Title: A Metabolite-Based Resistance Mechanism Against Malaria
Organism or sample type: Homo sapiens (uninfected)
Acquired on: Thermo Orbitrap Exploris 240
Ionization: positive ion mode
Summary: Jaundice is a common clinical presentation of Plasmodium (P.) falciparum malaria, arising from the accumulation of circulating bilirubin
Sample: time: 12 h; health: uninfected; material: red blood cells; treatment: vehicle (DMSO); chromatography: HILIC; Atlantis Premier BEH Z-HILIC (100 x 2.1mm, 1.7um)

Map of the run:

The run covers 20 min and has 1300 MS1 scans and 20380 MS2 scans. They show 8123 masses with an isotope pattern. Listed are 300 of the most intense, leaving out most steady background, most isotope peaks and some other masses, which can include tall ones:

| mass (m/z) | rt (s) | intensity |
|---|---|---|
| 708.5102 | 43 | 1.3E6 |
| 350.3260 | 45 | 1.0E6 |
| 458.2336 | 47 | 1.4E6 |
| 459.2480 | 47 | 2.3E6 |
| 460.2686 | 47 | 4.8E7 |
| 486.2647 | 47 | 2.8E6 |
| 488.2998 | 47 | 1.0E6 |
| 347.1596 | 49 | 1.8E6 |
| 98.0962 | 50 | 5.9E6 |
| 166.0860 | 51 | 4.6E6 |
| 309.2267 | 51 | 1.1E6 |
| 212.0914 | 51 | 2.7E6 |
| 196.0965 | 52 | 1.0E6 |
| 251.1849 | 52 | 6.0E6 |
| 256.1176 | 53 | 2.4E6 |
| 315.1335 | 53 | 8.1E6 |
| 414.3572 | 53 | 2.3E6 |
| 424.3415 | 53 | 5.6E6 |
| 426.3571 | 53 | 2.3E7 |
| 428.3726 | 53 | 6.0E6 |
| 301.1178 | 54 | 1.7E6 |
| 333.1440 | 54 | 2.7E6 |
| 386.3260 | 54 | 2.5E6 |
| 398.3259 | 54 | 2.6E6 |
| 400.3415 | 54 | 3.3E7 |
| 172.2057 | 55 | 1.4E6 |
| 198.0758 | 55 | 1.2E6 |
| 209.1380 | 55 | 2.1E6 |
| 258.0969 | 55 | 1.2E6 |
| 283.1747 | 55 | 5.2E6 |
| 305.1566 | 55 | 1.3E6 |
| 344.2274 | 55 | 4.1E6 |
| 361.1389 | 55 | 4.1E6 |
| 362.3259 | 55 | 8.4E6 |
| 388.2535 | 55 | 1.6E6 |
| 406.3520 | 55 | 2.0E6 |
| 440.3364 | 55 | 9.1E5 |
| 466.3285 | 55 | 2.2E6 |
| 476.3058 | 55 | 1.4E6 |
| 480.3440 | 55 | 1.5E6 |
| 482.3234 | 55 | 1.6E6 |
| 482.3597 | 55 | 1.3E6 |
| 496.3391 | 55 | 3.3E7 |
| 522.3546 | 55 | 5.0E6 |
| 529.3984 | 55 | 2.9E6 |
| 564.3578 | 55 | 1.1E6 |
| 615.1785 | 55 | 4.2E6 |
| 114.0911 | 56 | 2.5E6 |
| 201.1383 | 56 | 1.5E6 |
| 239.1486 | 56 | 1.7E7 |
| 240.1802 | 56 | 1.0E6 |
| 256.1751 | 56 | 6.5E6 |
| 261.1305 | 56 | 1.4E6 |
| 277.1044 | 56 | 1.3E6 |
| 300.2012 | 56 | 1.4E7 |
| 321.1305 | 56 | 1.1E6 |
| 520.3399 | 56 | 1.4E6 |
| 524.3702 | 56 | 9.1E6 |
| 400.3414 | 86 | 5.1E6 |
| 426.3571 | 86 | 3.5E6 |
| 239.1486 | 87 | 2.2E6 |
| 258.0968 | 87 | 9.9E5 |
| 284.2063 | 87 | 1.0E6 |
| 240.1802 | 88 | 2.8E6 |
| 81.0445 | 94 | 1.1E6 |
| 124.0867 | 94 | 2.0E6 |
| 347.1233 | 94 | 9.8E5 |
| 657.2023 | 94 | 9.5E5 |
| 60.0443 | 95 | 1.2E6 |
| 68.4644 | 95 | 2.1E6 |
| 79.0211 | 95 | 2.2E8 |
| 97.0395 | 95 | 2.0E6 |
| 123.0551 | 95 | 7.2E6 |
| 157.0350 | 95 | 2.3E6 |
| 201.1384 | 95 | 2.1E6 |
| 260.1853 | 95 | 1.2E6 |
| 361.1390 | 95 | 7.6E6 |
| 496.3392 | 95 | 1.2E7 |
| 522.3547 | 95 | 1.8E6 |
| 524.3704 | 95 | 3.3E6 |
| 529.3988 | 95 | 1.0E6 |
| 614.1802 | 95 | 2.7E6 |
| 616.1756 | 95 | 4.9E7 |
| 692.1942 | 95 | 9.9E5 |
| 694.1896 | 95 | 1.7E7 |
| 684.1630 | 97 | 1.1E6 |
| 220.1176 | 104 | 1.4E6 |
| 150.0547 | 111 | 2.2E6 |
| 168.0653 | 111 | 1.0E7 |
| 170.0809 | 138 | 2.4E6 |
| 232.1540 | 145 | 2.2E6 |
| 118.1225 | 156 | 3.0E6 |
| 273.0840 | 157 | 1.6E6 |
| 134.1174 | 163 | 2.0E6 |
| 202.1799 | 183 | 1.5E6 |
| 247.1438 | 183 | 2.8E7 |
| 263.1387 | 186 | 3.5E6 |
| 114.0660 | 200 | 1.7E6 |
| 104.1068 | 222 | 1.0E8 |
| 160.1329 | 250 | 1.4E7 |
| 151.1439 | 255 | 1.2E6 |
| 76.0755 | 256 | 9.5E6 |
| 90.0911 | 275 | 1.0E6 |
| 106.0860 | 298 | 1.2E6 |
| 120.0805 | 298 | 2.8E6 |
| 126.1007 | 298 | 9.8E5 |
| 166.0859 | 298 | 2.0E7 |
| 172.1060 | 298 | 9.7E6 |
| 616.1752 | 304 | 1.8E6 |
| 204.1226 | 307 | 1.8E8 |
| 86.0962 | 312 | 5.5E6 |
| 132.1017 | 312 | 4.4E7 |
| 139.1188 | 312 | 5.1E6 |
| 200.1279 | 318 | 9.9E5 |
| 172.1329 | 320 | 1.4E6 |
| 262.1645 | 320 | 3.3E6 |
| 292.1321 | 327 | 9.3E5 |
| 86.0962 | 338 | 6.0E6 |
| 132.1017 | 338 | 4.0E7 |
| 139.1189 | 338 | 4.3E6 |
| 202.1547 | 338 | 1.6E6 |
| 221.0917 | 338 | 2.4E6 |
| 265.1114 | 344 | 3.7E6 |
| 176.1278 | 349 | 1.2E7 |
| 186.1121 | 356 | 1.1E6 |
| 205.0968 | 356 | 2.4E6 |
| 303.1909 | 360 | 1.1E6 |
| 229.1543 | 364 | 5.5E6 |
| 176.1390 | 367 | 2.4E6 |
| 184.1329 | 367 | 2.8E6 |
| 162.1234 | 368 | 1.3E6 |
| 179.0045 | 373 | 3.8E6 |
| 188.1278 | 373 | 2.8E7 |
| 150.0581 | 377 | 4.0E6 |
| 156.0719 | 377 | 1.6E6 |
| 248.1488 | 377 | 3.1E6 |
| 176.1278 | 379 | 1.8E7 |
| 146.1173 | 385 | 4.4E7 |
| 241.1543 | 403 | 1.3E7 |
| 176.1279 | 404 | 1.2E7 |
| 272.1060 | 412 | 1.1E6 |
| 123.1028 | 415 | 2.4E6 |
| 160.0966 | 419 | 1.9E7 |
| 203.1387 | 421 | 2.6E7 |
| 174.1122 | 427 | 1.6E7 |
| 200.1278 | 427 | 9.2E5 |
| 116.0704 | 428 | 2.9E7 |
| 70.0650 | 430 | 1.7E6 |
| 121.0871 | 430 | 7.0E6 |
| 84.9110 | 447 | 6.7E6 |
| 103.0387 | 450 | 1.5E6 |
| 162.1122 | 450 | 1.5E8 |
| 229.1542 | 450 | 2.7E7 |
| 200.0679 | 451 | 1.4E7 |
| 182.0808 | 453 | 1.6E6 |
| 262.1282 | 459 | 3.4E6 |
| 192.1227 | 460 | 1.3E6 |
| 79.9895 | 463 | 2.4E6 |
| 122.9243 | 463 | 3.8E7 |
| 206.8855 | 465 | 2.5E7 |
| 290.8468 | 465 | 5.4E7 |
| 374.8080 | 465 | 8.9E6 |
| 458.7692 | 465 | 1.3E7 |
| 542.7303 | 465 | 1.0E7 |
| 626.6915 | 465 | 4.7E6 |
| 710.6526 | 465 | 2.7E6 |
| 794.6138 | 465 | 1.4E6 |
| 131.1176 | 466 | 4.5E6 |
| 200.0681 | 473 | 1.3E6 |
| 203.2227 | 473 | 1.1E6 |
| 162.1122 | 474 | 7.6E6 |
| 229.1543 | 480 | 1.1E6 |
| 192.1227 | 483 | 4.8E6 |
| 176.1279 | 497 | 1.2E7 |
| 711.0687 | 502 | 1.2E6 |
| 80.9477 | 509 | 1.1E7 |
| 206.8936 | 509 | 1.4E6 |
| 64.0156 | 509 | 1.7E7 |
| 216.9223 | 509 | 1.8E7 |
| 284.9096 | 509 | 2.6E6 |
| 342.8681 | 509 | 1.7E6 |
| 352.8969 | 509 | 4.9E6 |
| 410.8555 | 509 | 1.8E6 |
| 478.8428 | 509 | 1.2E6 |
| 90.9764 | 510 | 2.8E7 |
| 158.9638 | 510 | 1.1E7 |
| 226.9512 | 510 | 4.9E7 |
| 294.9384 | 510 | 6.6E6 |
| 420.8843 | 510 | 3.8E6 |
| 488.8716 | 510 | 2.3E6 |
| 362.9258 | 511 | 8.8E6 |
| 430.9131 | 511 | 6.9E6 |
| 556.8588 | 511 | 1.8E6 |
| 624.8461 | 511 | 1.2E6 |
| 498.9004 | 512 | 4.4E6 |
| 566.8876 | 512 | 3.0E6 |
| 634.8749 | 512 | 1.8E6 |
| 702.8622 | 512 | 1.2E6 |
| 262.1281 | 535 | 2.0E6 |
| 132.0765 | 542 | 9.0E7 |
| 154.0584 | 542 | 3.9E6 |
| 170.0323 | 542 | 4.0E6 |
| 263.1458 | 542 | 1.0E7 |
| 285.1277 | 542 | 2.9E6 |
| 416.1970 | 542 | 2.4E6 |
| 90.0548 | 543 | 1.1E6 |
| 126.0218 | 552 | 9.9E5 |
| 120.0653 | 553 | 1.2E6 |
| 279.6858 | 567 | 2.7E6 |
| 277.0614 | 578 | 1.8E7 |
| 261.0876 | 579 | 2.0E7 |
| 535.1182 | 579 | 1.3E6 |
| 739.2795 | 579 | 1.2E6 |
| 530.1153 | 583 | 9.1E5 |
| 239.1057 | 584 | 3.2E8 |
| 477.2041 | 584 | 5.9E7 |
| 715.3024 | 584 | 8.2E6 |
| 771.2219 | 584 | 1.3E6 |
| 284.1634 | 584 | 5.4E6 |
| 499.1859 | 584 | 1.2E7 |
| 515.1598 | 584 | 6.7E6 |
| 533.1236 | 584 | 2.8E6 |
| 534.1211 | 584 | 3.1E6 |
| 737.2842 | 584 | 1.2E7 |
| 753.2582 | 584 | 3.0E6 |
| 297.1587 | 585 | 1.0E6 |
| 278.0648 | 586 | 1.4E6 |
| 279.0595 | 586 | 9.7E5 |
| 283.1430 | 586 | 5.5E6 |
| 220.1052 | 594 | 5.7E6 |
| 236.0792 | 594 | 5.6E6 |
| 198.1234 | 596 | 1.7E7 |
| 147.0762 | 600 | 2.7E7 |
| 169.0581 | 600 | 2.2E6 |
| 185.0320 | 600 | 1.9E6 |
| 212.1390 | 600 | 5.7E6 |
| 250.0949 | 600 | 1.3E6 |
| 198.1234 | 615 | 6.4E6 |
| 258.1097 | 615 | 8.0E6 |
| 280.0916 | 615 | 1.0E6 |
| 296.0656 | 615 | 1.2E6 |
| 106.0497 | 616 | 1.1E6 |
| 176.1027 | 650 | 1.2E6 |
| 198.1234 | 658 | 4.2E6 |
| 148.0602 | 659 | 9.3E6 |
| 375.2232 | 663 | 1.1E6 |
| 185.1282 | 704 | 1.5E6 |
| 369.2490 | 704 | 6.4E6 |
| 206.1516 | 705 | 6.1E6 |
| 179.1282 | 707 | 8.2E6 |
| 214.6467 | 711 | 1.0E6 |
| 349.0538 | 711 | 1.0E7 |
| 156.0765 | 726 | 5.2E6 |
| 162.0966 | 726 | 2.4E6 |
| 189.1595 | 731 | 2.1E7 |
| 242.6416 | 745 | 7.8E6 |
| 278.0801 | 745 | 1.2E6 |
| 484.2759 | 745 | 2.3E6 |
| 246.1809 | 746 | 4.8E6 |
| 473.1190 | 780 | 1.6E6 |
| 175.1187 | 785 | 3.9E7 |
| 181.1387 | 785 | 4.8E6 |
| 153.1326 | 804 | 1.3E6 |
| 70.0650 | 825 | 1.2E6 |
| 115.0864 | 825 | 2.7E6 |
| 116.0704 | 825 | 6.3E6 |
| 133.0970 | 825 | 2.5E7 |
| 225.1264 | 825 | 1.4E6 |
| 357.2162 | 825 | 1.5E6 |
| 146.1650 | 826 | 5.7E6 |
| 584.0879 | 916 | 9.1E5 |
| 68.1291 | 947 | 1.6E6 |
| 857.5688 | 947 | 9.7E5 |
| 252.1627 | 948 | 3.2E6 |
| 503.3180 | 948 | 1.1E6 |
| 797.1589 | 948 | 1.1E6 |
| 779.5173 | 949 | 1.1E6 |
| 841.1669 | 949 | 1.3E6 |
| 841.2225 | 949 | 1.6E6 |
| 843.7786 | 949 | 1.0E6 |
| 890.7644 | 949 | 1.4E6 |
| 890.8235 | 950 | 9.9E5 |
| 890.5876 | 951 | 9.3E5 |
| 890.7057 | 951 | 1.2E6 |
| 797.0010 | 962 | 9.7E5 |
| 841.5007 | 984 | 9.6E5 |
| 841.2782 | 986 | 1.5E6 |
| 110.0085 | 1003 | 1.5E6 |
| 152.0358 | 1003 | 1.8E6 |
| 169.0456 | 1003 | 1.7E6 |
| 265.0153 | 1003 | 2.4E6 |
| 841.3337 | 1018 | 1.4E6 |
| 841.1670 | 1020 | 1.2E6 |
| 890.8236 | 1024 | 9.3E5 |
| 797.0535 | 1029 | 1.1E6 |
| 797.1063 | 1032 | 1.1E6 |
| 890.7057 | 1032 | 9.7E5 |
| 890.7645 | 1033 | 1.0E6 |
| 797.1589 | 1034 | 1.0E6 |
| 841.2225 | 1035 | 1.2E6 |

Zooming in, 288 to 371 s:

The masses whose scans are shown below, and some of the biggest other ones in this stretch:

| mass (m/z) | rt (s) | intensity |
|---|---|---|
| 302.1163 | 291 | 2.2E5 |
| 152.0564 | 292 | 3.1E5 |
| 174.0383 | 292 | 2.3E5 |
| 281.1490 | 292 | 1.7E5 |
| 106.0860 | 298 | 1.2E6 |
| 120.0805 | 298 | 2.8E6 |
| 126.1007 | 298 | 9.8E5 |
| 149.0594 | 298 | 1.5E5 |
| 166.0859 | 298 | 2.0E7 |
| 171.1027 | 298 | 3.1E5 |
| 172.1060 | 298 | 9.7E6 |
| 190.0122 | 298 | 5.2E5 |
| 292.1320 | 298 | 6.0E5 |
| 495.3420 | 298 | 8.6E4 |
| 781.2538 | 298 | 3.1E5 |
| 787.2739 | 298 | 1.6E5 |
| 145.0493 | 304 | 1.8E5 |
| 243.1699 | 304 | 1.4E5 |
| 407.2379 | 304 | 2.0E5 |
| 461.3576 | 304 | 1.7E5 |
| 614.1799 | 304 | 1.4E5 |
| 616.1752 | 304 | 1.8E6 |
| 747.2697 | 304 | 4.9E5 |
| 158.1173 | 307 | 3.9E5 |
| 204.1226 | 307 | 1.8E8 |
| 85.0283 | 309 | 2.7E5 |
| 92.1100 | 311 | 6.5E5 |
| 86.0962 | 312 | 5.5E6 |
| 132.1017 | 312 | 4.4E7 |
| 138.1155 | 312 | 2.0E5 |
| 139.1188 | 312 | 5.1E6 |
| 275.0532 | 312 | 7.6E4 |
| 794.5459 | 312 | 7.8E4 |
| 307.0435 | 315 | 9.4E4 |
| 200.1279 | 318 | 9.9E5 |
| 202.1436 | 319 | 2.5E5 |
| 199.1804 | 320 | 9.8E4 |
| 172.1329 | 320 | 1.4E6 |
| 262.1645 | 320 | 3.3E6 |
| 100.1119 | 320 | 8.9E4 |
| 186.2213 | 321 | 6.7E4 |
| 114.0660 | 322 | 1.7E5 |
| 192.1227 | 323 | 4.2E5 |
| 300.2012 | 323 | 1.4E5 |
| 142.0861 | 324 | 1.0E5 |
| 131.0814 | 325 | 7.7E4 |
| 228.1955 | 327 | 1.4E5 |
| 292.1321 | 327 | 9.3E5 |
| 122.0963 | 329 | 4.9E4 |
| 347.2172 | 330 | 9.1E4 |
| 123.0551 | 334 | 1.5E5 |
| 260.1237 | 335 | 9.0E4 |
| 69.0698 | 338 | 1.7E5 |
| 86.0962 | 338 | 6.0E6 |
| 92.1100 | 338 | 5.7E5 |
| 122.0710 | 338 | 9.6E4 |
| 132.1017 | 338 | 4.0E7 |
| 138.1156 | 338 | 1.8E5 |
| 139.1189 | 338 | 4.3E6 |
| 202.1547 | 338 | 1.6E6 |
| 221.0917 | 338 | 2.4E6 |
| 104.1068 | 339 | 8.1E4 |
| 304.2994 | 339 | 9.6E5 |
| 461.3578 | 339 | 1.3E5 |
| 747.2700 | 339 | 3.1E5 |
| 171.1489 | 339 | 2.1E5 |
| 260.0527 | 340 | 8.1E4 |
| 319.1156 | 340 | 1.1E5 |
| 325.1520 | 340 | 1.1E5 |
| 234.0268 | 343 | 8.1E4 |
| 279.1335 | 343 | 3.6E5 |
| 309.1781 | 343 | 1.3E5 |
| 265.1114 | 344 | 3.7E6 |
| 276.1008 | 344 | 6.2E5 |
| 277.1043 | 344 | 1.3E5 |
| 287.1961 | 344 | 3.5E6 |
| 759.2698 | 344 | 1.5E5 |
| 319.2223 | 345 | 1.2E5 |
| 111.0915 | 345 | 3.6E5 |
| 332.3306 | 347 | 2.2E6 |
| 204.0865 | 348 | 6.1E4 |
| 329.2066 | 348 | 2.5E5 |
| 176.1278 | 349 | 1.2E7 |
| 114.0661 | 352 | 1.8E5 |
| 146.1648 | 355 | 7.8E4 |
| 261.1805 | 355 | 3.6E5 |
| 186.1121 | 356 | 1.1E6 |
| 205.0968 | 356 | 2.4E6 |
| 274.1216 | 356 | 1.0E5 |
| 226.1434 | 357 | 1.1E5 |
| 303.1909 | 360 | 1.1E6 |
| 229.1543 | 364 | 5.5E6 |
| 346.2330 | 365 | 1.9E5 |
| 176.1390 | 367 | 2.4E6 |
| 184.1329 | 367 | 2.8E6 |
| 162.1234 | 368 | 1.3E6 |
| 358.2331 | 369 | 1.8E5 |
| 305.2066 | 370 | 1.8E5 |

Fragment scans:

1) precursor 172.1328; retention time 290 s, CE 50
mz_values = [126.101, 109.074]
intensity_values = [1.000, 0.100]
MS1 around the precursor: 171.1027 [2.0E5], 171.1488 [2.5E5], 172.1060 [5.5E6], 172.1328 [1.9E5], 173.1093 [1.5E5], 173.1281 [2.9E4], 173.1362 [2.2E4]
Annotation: Composition C9H18NO2+; not identified further. A better scan would help confirm this. Some main peaks are unassigned, so the spectrum may be mixed. The spectrum may be mixed.

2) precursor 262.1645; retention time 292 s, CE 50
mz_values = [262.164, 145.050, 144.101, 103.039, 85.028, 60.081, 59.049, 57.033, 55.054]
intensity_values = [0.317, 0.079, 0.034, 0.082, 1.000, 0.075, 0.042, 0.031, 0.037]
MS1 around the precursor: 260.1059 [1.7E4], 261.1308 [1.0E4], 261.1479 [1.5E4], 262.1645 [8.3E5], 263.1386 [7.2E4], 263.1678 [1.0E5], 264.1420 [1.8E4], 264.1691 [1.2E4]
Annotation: Lipid: CAR 5:0;O (C12H23NO5, [M+H]+).
Fragment ions:
262.164 precursor
145.050 C6H9O4+ (C6H15NO lost)
103.039 C4H7O3+ (C8H17NO2 lost)
85.028 C4H5O2+ (C8H19NO3 lost)
60.081 C3H10N+
59.049 C3H7O+

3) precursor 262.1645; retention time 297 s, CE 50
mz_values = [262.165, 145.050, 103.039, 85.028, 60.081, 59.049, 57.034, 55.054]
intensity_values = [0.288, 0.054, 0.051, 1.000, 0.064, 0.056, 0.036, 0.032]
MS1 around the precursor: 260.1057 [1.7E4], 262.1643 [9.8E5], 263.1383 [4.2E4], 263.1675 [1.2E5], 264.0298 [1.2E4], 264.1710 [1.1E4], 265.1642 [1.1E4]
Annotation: Lipid: CAR 5:0;O (C12H23NO5, [M+H]+).
Fragment ions:
262.165 precursor
145.050 C6H9O4+ (C6H15NO lost)
103.039 C4H7O3+ (C8H17NO2 lost)
85.028 C4H5O2+ (C8H19NO3 lost)
60.081 C3H10N+
59.049 C3H7O+

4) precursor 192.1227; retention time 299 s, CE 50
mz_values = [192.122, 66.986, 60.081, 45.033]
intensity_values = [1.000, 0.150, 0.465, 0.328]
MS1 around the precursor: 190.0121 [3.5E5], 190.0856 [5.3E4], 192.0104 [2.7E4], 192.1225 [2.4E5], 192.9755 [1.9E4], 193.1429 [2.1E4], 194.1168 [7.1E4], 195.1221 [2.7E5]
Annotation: Composition C8H18NO4+; not identified further.
Fragment ions:
192.122 precursor
60.081 C3H10N+ (C5H8O4 lost)
45.033 C2H5O+ (C6H13NO3 lost)

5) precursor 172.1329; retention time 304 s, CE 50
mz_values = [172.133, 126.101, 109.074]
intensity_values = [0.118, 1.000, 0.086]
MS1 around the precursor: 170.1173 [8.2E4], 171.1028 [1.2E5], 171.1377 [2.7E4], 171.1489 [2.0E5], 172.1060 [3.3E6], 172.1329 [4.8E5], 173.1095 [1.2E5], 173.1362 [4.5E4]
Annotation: Composition C9H18NO2+; not identified further. A better scan would help confirm this. Some main peaks are unassigned, so the spectrum may be mixed. The spectrum may be mixed.

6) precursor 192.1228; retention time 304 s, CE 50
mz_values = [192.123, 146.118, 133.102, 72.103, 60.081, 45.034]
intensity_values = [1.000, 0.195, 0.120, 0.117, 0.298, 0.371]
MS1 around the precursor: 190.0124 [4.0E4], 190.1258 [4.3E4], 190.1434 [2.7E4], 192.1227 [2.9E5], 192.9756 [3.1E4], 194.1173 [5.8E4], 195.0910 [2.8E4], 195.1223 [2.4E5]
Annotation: C8H18NO4+; most likely C8H17NO4 as [M+H]+. No structure assigned.
Fragment ions:
192.123 precursor
146.118 C7H16NO2+ (CH2O2 lost)
60.081 C3H10N+ (C5H8O4 lost)
45.034 C2H5O+ (C6H13NO3 lost)

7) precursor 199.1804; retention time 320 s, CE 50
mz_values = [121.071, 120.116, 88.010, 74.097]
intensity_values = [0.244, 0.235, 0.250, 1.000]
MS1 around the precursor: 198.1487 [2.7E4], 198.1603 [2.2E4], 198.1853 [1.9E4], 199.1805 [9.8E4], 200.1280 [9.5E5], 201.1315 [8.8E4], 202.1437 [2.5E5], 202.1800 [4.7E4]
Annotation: C11H23N2O+; most likely C11H22N2O as [M+H]+. No structure assigned. A better scan would help confirm this.
Fragment ions:
74.097 C4H12N+ (C7H11NO lost)
Possible structures for C11H22N2O [M+H]+ (probability):
3-cyclohexyl-1,1-diethylurea, CCN(CC)C(=O)NC1CCCCC1 (0.35)
none of these (0.65)

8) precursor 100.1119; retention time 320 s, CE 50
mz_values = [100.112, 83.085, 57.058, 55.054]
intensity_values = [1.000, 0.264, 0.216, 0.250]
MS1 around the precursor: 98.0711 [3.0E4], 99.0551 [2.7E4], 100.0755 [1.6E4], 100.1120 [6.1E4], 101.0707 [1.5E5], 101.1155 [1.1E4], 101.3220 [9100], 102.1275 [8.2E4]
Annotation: C6H14N+; most likely C6H13N as [M+H]+. No structure assigned.
Fragment ions:
100.112 precursor
83.085 C6H11+ (NH3 lost)
55.054 C4H7+ (C2H7N lost)
Possible structures for C6H13N [M+H]+ (probability):
1,2-dimethylcyclobutan-1-amine, CC1CCC1(C)N (0.28)
Cyclohexylamine, NC1CCCCC1 (0.12)
2-ethylbut-2-en-1-amine, CC=C(CC)CN (0.10)
none of these (0.50)

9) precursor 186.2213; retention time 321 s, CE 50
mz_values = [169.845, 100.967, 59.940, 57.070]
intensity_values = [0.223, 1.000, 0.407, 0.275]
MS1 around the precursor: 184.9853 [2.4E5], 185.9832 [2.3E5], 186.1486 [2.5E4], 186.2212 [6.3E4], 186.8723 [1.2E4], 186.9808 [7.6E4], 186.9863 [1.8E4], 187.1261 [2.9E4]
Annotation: Best ion formula, uncertain: C12H28N+. Some main peaks are unassigned, so the spectrum may be mixed. The spectrum may be mixed.

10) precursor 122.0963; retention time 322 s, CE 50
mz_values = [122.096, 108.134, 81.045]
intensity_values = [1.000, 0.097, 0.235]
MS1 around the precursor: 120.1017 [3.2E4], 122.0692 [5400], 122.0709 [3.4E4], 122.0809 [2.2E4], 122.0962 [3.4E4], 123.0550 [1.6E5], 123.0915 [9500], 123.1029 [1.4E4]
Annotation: Best ion formula, uncertain: C8H12N+. A better scan would help confirm this. The spectrum may be mixed.

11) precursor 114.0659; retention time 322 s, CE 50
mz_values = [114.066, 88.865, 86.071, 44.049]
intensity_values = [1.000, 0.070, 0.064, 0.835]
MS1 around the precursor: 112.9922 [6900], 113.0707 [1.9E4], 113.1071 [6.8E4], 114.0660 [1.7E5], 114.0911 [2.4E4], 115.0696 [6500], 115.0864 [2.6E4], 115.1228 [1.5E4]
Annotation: C4H8N3O+; most likely C4H7N3O as [M+H]+. No structure assigned.
Fragment ions:
114.066 precursor
86.071 C3H8N3+ (CO lost)
44.049 C2H6N+ (C2H2N2O lost)
Possible structures for C4H7N3O [M+H]+ (probability):
Creatinine, CN1CC(=O)NC1=N (0.37)
none of these (0.63)

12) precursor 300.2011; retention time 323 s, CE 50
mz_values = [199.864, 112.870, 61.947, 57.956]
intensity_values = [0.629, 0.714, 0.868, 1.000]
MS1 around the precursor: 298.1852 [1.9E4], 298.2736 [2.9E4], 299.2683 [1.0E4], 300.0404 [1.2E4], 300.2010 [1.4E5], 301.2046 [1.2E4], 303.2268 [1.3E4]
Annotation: Composition C12H30NO7+; not identified further. A better scan would help confirm this. Some main peaks are unassigned, so the spectrum may be mixed.

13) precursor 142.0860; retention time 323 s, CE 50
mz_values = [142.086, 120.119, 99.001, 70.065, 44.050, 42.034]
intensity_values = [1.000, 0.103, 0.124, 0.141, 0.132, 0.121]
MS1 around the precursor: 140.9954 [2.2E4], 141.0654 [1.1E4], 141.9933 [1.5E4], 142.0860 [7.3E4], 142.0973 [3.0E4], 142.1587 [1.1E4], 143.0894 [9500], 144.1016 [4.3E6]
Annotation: Composition C7H12NO2+; not identified further.
Fragment ions:
142.086 precursor
70.065 C4H8N+ (C3H4O2 lost)
44.050 C2H6N+ (C5H6O2 lost)
42.034 C2H4N+ (C5H8O2 lost)

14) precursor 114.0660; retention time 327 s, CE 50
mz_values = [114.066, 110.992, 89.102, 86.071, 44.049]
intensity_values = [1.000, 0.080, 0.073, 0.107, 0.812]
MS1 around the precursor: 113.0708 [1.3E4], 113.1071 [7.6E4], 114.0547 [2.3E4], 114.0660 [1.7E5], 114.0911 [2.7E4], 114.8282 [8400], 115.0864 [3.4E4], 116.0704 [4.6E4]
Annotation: C4H8N3O+; most likely C4H7N3O as [M+H]+. No structure assigned.
Fragment ions:
114.066 precursor
86.071 C3H8N3+ (CO lost)
44.049 C2H6N+ (C2H2N2O lost)

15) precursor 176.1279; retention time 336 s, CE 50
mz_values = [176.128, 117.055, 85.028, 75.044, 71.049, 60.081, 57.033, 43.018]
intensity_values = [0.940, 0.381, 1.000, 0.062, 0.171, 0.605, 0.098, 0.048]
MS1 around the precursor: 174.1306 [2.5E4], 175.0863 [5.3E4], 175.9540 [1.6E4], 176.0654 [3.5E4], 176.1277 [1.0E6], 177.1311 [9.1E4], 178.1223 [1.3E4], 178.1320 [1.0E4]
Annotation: Composition C8H18NO3+; not identified further.
Fragment ions:
176.128 precursor
117.055 C5H9O3+ (C3H9N lost)
85.028 C4H5O2+
75.044 C3H7O2+ (C5H11NO lost)
71.049 C4H7O+ (C4H11NO2 lost)
60.081 C3H10N+ (C5H8O3 lost)
57.033 C3H5O+ (C5H13NO2 lost)
43.018 C2H3O+ (C6H15NO2 lost)

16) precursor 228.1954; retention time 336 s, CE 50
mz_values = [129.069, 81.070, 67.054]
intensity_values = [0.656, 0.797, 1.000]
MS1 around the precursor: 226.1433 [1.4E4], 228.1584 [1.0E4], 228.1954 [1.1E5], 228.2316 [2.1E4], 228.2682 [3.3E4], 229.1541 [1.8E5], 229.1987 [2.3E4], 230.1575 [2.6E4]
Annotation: Composition C13H26NO2+; not identified further.
Fragment ions:
81.070 C6H9+ (C7H17NO2 lost)
67.054 C5H7+ (C8H19NO2 lost)

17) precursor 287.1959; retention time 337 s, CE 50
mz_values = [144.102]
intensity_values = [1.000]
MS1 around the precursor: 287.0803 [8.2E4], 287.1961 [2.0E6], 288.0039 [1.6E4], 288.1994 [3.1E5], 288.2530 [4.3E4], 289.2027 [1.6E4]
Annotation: Composition C14H27N2O4+; not identified further.
Fragment ions:
144.102 C7H14NO2+ (C7H13NO2 lost)

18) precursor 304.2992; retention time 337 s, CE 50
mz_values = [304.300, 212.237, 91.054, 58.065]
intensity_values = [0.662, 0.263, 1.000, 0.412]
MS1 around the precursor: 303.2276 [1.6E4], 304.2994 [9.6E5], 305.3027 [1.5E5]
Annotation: Benzododecinium, CCCCCCCCCCCC[N+](C)(C)Cc1ccccc1 or a close isomer (C21H38N, [M]+).
Fragment ions:
304.300 precursor
212.237 C14H30N+ (C7H8 lost)
91.054 C7H7+
58.065 C3H8N+

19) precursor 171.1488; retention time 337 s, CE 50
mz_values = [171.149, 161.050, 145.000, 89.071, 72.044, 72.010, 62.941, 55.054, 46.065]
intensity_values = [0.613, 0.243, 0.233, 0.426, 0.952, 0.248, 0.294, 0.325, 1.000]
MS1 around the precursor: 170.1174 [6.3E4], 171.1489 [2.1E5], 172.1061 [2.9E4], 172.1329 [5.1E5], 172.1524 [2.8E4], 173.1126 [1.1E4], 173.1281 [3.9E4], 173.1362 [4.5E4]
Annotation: C9H19N2O+; most likely C9H18N2O as [M+H]+. No structure assigned. Class: Organic carbonic acids and derivatives.
Fragment ions:
171.149 precursor
89.071 C3H9N2O+ (C6H10 lost)
72.044 C3H6NO+ (C6H13N lost)
55.054 C4H7+ (C5H12N2O lost)
46.065 C2H8N+ (C7H11NO lost)
Possible structures for C9H18N2O [M+H]+ (probability):
3-Cyclohexyl-1,1-dimethylurea, CN(C)C(=O)NC1CCCCC1 (0.30)
none of these (0.70)

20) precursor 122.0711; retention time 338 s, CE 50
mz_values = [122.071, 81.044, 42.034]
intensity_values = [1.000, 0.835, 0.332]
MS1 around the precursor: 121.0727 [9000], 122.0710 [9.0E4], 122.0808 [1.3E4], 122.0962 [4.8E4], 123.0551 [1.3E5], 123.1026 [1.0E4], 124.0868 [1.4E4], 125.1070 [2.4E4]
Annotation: Composition C6H8N3+; not identified further.
Fragment ions:
122.071 precursor
81.044 C4H5N2+ (C2H3N lost)
42.034 C2H4N+ (C4H4N2 lost)

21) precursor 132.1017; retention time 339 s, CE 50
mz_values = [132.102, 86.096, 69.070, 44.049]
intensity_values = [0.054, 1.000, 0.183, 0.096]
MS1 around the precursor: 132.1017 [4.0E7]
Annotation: Composition C6H14NO2+; not identified further. Class: Carboxylic acids and derivatives.
Fragment ions:
132.102 precursor
86.096 C5H12N+ (CH2O2 lost)
69.070 C5H9+ (CH5NO2 lost)
44.049 C2H6N+ (C4H8O2 lost)

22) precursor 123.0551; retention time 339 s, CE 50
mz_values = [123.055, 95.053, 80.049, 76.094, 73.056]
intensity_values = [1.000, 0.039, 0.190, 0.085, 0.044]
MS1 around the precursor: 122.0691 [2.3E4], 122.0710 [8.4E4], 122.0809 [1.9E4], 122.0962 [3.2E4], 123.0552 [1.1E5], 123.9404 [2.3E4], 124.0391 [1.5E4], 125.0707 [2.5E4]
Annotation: C6H7N2O+; most likely C6H6N2O as [M+H]+. No structure assigned.
Fragment ions:
123.055 precursor
80.049 C5H6N+ (HNCO lost)
Possible structures for C6H6N2O [M+H]+ (probability):
Nicotinamide, NC(=O)c1cccnc1 (0.43)
Isonicotinamide, NC(=O)c1ccncc1 (0.07)
4H-pyrrolo[1,2-e][1,2,5]oxadiazine, C1=NOc2cccn2C1 (0.04)
none of these (0.46)

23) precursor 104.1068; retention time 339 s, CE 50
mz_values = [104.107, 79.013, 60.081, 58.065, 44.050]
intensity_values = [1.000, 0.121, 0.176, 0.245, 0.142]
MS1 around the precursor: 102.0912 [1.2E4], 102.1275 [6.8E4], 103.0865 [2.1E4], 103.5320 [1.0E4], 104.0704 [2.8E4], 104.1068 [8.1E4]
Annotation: Composition C5H14NO+; not identified further.
Fragment ions:
104.107 precursor
60.081 C3H10N+ (C2H4O lost)
58.065 C3H8N+ (C2H6O lost)
44.050 C2H6N+ (C3H8O lost)

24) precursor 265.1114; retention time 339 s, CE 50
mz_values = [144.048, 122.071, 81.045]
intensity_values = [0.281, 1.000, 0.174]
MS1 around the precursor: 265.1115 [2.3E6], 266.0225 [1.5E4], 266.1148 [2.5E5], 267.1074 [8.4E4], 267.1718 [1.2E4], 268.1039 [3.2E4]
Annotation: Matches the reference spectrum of Thiamine. Formula C12H17N4OS, ion [M]+, structure Cc1ncc(C[n+]2csc(CCO)c2C)c(=N)[nH]1. Compound class: Organoheterocyclic compounds / Diazines.
Fragment ions:
144.048 C6H10NOS+ (C6H7N3 lost)
122.071 C6H8N3+ (piece *Cc1cnc(C)[nH]c1=N)
81.045 C4H5N2+ (C8H12N2OS lost)

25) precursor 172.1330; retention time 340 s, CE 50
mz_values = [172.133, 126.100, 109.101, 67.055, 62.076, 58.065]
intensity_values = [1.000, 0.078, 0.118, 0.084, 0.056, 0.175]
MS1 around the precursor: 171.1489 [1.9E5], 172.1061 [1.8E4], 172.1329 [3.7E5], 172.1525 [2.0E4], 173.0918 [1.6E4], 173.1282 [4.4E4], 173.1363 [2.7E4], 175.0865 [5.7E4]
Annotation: Composition C9H18NO2+; not identified further.
Fragment ions:
172.133 precursor
109.101 C8H13+ (CH5NO2 lost)
67.055 C5H7+ (C4H11NO2 lost)
58.065 C3H8N+ (C6H10O2 lost)

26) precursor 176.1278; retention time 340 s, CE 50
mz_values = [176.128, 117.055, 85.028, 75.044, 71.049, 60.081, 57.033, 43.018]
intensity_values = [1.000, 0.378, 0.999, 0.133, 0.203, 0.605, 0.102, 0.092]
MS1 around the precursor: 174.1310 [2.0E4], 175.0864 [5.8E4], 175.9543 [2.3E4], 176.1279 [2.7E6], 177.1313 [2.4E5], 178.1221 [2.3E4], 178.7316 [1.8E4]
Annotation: Composition C8H18NO3+; not identified further.
Fragment ions:
176.128 precursor
117.055 C5H9O3+ (C3H9N lost)
85.028 C4H5O2+
75.044 C3H7O2+ (C5H11NO lost)
71.049 C4H7O+ (C4H11NO2 lost)
60.081 C3H10N+ (C5H8O3 lost)
57.033 C3H5O+ (C5H13NO2 lost)
43.018 C2H3O+ (C6H15NO2 lost)

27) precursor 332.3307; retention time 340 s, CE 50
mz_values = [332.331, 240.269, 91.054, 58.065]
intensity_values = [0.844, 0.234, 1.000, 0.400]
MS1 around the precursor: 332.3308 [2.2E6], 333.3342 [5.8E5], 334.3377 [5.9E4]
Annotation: Composition C23H42N+; not identified further. Class: Benzene and substituted derivatives.
Fragment ions:
332.331 precursor
240.269 C16H34N+ (C7H8 lost)
91.054 C7H7+
58.065 C3H8N+

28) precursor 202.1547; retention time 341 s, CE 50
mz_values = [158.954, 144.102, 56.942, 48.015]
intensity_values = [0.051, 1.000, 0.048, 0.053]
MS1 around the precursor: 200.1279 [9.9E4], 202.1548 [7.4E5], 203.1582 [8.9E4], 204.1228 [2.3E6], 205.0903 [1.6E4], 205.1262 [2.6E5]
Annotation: Composition C9H20N3O2+; not identified further.
Fragment ions:
144.102 C7H14NO2+ (C2H6N2 lost)

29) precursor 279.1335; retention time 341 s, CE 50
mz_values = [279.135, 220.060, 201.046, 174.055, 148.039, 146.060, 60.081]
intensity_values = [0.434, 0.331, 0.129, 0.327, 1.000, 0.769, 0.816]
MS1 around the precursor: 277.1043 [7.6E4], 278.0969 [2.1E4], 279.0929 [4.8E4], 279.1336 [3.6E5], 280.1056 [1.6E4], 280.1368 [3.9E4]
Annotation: Best ion formula, uncertain: C14H19N2O4+.
Fragment ions:
279.135 precursor
220.060 C11H10NO4+ (C3H9N lost)
174.055 C10H8NO2+ (C4H11NO2 lost)
148.039 C8H6NO2+ (C6H13NO2 lost)
146.060 C9H8NO+ (C5H11NO3 lost)
60.081 C3H10N+

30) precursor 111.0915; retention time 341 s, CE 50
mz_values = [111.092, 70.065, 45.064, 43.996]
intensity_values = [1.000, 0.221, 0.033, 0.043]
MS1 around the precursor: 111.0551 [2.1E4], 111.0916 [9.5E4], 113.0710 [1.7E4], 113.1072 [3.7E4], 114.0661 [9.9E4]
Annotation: Composition C6H11N2+; not identified further.
Fragment ions:
111.092 precursor
70.065 C4H8N+ (C2H3N lost)

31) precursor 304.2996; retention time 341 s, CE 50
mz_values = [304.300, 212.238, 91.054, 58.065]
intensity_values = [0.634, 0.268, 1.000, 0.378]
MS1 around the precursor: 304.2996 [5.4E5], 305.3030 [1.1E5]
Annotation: Composition C21H38N+; not identified further. Class: Benzene and substituted derivatives.
Fragment ions:
304.300 precursor
212.238 C14H30N+ (C7H8 lost)
91.054 C7H7+
58.065 C3H8N+

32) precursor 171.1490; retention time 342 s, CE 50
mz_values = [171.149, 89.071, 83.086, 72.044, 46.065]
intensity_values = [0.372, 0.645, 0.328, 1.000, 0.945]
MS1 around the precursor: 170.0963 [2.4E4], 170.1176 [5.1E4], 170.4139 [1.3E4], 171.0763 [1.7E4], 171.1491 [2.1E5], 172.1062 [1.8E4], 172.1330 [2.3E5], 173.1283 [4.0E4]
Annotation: C9H18N2O, seen as [M+H]+; assigned to 3-Cyclohexyl-1,1-dimethylurea, CN(C)C(=O)NC1CCCCC1. Class: Organic carbonic acids and derivatives.
Fragment ions:
171.149 precursor
89.071 C3H9N2O+ (C6H10 lost)
83.086 C6H11+ (piece *C1CCCCC1)
72.044 C3H6NO+ (C6H13N lost)
46.065 C2H8N+ (C7H11NO lost)
Possible structures for C9H18N2O [M+H]+ (probability):
3-Cyclohexyl-1,1-dimethylurea, CN(C)C(=O)NC1CCCCC1 (0.92)
none of these (0.08)

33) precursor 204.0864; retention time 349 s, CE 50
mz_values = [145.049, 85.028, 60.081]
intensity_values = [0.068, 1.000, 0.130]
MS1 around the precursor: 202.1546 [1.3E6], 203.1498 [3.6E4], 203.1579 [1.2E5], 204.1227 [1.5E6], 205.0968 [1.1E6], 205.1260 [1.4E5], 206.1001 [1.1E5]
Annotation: Composition C8H14NO5+; not identified further.
Fragment ions:
145.049 C6H9O4+ (C2H5NO lost)
85.028 C4H5O2+ (C4H9NO3 lost)
60.081 C3H10N+ (C5H4O5 lost)

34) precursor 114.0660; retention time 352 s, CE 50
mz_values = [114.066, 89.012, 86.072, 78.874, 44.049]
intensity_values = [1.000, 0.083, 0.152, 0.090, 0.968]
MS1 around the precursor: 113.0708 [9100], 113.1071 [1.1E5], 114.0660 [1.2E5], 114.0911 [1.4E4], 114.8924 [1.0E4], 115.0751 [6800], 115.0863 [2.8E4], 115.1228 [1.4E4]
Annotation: C4H8N3O+; most likely C4H7N3O as [M+H]+. No structure assigned.
Fragment ions:
114.066 precursor
86.072 C3H8N3+ (CO lost)
44.049 C2H6N+ (C2H2N2O lost)

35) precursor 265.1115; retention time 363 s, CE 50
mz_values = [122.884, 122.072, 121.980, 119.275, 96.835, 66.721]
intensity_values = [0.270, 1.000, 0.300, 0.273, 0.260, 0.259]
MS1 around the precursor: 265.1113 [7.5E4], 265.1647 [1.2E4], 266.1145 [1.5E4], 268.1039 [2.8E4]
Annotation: Best ion formula, uncertain: C12H17N4OS+.
Fragment ions:
122.072 C6H8N3+ (C6H9NOS lost)
121.980 C4N3S+ (C8H17NO lost)

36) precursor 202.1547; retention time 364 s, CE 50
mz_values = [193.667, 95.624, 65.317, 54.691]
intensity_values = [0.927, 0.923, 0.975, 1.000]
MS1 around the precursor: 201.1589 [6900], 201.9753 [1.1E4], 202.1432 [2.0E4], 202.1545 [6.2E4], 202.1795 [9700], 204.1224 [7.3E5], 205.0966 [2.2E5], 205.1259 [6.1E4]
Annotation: Best ion formula, uncertain: C9H20N3O2+. A better scan would help confirm this. Some main peaks are unassigned, so the spectrum may be mixed.

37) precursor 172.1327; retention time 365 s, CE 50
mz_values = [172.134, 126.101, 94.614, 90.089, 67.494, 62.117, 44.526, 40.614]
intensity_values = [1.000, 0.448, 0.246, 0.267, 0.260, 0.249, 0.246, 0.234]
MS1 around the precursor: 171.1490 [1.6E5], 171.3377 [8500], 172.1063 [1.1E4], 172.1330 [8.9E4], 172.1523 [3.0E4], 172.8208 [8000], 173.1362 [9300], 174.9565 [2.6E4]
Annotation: Composition C9H18NO2+; not identified further. A better scan would help confirm this. Some main peaks are unassigned, so the spectrum may be mixed.

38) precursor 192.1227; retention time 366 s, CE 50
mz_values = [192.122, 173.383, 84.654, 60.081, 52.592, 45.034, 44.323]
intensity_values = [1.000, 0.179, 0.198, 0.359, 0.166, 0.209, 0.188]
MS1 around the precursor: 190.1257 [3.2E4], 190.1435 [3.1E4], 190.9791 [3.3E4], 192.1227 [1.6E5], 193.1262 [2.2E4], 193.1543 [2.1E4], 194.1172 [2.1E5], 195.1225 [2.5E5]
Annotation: Composition C8H18NO4+; not identified further.

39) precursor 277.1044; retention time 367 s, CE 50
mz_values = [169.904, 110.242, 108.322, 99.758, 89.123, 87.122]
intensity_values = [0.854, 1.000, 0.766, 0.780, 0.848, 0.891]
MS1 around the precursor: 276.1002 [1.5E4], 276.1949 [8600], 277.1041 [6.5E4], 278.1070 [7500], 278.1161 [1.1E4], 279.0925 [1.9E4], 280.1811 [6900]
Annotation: Best ion formula, uncertain: C10H22KO6+. Another ion of the same compound would help confirm this. Some main peaks are unassigned, so the spectrum may be mixed.

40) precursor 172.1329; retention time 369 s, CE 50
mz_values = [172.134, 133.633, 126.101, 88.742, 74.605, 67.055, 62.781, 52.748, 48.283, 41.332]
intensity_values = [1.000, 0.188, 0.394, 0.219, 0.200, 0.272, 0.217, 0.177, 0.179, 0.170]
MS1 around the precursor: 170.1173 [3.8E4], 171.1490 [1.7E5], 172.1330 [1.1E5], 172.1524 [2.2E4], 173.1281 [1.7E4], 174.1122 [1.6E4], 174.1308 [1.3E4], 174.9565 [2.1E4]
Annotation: Composition C9H18NO2+; not identified further. A better scan would help confirm this. Some main peaks are unassigned, so the spectrum may be mixed.

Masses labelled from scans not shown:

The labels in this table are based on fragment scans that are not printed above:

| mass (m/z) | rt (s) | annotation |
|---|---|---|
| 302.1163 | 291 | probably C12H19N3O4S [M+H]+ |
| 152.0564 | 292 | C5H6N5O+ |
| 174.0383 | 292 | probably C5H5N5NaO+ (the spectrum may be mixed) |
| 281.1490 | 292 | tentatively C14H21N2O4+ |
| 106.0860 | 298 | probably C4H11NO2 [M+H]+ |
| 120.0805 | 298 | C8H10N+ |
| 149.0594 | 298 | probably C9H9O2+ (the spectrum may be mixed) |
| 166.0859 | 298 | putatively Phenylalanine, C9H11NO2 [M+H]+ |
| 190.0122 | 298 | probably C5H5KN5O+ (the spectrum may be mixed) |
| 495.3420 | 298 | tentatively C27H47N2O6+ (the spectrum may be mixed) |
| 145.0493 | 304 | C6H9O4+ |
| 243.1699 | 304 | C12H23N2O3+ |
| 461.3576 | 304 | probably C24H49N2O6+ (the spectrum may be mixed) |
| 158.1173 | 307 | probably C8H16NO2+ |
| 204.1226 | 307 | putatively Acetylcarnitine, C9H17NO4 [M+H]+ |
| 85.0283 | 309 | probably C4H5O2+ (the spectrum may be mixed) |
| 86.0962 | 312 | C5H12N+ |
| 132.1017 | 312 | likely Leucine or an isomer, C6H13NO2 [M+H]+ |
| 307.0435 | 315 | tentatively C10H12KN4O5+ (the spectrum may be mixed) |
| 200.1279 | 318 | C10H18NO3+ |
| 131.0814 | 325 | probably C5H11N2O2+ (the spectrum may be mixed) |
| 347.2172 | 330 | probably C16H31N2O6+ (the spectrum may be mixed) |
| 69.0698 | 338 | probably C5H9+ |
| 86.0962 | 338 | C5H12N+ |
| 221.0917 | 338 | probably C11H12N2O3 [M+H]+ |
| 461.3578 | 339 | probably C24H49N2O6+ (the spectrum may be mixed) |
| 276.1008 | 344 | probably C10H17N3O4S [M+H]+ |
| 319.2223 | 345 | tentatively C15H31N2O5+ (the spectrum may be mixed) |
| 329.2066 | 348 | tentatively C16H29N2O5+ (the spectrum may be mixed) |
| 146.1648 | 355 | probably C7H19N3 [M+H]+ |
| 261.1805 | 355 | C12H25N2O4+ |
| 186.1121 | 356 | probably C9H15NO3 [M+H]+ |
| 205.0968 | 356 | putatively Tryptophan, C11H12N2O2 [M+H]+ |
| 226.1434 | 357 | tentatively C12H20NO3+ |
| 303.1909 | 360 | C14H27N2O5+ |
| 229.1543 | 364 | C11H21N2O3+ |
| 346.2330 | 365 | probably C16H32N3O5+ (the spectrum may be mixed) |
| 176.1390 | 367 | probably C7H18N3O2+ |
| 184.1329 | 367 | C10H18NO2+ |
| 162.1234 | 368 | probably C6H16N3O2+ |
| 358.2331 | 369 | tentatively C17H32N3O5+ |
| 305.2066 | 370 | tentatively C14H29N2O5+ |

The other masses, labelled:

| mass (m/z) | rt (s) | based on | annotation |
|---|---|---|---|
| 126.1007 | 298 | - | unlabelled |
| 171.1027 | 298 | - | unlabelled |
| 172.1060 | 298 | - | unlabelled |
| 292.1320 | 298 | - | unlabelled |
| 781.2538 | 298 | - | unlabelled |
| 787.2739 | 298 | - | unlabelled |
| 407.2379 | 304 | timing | probably [2M+H]+ of the molecule that gives 204.1226 (putatively Acetylcarnitine) |
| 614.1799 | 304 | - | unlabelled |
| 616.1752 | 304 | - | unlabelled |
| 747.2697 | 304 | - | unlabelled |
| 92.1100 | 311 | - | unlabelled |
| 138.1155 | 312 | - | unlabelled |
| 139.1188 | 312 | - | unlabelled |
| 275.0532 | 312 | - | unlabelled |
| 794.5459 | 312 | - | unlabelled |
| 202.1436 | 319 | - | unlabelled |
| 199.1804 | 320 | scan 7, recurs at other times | probably C11H22N2O [M+H]+ (perhaps background, or a peak's tail) |
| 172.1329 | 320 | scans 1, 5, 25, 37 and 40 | probably C9H18NO2+ (the spectrum may be mixed) |
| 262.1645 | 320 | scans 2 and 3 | CAR 5:0;O, C12H23NO5 [M+H]+ |
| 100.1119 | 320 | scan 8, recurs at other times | probably C6H13N [M+H]+ (perhaps background, or a peak's tail) |
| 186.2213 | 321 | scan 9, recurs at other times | tentatively C12H28N+ (the spectrum may be mixed) (perhaps background, or a peak's tail) |
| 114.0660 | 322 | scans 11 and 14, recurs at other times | probably C4H7N3O [M+H]+ (perhaps background, or a peak's tail) |
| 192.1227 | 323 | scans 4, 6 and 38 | probably C8H17NO4 [M+H]+ |
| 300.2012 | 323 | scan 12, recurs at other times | probably C12H30NO7+ (the spectrum may be mixed) (perhaps background, or a peak's tail) |
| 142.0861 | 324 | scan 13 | C7H12NO2+ |
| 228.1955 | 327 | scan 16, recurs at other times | C13H26NO2+ (perhaps background, or a peak's tail) |
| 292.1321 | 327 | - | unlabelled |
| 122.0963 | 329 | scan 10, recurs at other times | tentatively C8H12N+ (the spectrum may be mixed) (perhaps background, or a peak's tail) |
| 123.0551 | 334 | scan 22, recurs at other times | probably C6H6N2O [M+H]+ (perhaps background, or a peak's tail) |
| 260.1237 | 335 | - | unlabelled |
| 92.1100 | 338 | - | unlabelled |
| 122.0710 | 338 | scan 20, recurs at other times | C6H8N3+ (perhaps background, or a peak's tail) |
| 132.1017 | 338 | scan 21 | C6H14NO2+ |
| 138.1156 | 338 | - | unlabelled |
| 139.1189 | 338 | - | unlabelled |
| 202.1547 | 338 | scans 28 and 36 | C9H20N3O2+ |
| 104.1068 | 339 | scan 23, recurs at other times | C5H14NO+ (perhaps background, or a peak's tail) |
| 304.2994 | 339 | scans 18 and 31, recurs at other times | Benzododecinium or an isomer, C21H38N [M]+, usually a lab contaminant (perhaps background, or a peak's tail) |
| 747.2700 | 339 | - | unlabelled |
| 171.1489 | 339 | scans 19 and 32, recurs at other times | 3-Cyclohexyl-1,1-dimethylurea, C9H18N2O [M+H]+ (perhaps background, or a peak's tail) |
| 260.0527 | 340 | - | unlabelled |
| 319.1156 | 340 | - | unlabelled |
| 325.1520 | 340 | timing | probably [M+K]+ of the molecule that gives 287.1961 (C14H26N2O4) |
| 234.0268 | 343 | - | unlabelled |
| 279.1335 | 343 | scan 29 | tentatively C14H19N2O4+ |
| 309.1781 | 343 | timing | probably [M+Na]+ of the molecule that gives 287.1961 (C14H26N2O4) |
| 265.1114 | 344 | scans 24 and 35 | putatively Thiamine, C12H17N4OS [M]+ |
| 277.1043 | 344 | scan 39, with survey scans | probably an isotope peak of 276.1008, and not the ion that its scan alone suggests |
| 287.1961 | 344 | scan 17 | C14H27N2O4+, which with 309.1781 and 325.1520 fits [M+H]+ of C14H26N2O4 |
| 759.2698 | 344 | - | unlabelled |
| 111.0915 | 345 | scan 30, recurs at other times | C6H11N2+ (perhaps background, or a peak's tail) |
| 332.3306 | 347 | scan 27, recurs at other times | C23H42N+ (perhaps background, or a peak's tail) |
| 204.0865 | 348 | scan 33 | C8H14NO5+ |
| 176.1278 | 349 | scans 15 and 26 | C8H18NO3+ |
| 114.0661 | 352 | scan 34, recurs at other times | probably C4H7N3O [M+H]+ (perhaps background, or a peak's tail) |
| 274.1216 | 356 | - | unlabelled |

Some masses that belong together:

- At 307 s, 2 masses probably come from one molecule, putatively Acetylcarnitine (C9H17NO4): 204.1226 [M+H]+ and 407.2379 [2M+H]+.
- At 344 s, 3 masses probably come from one molecule, C14H26N2O4: 287.1961 [M+H]+, 309.1781 [M+Na]+ and 325.1520 [M+K]+.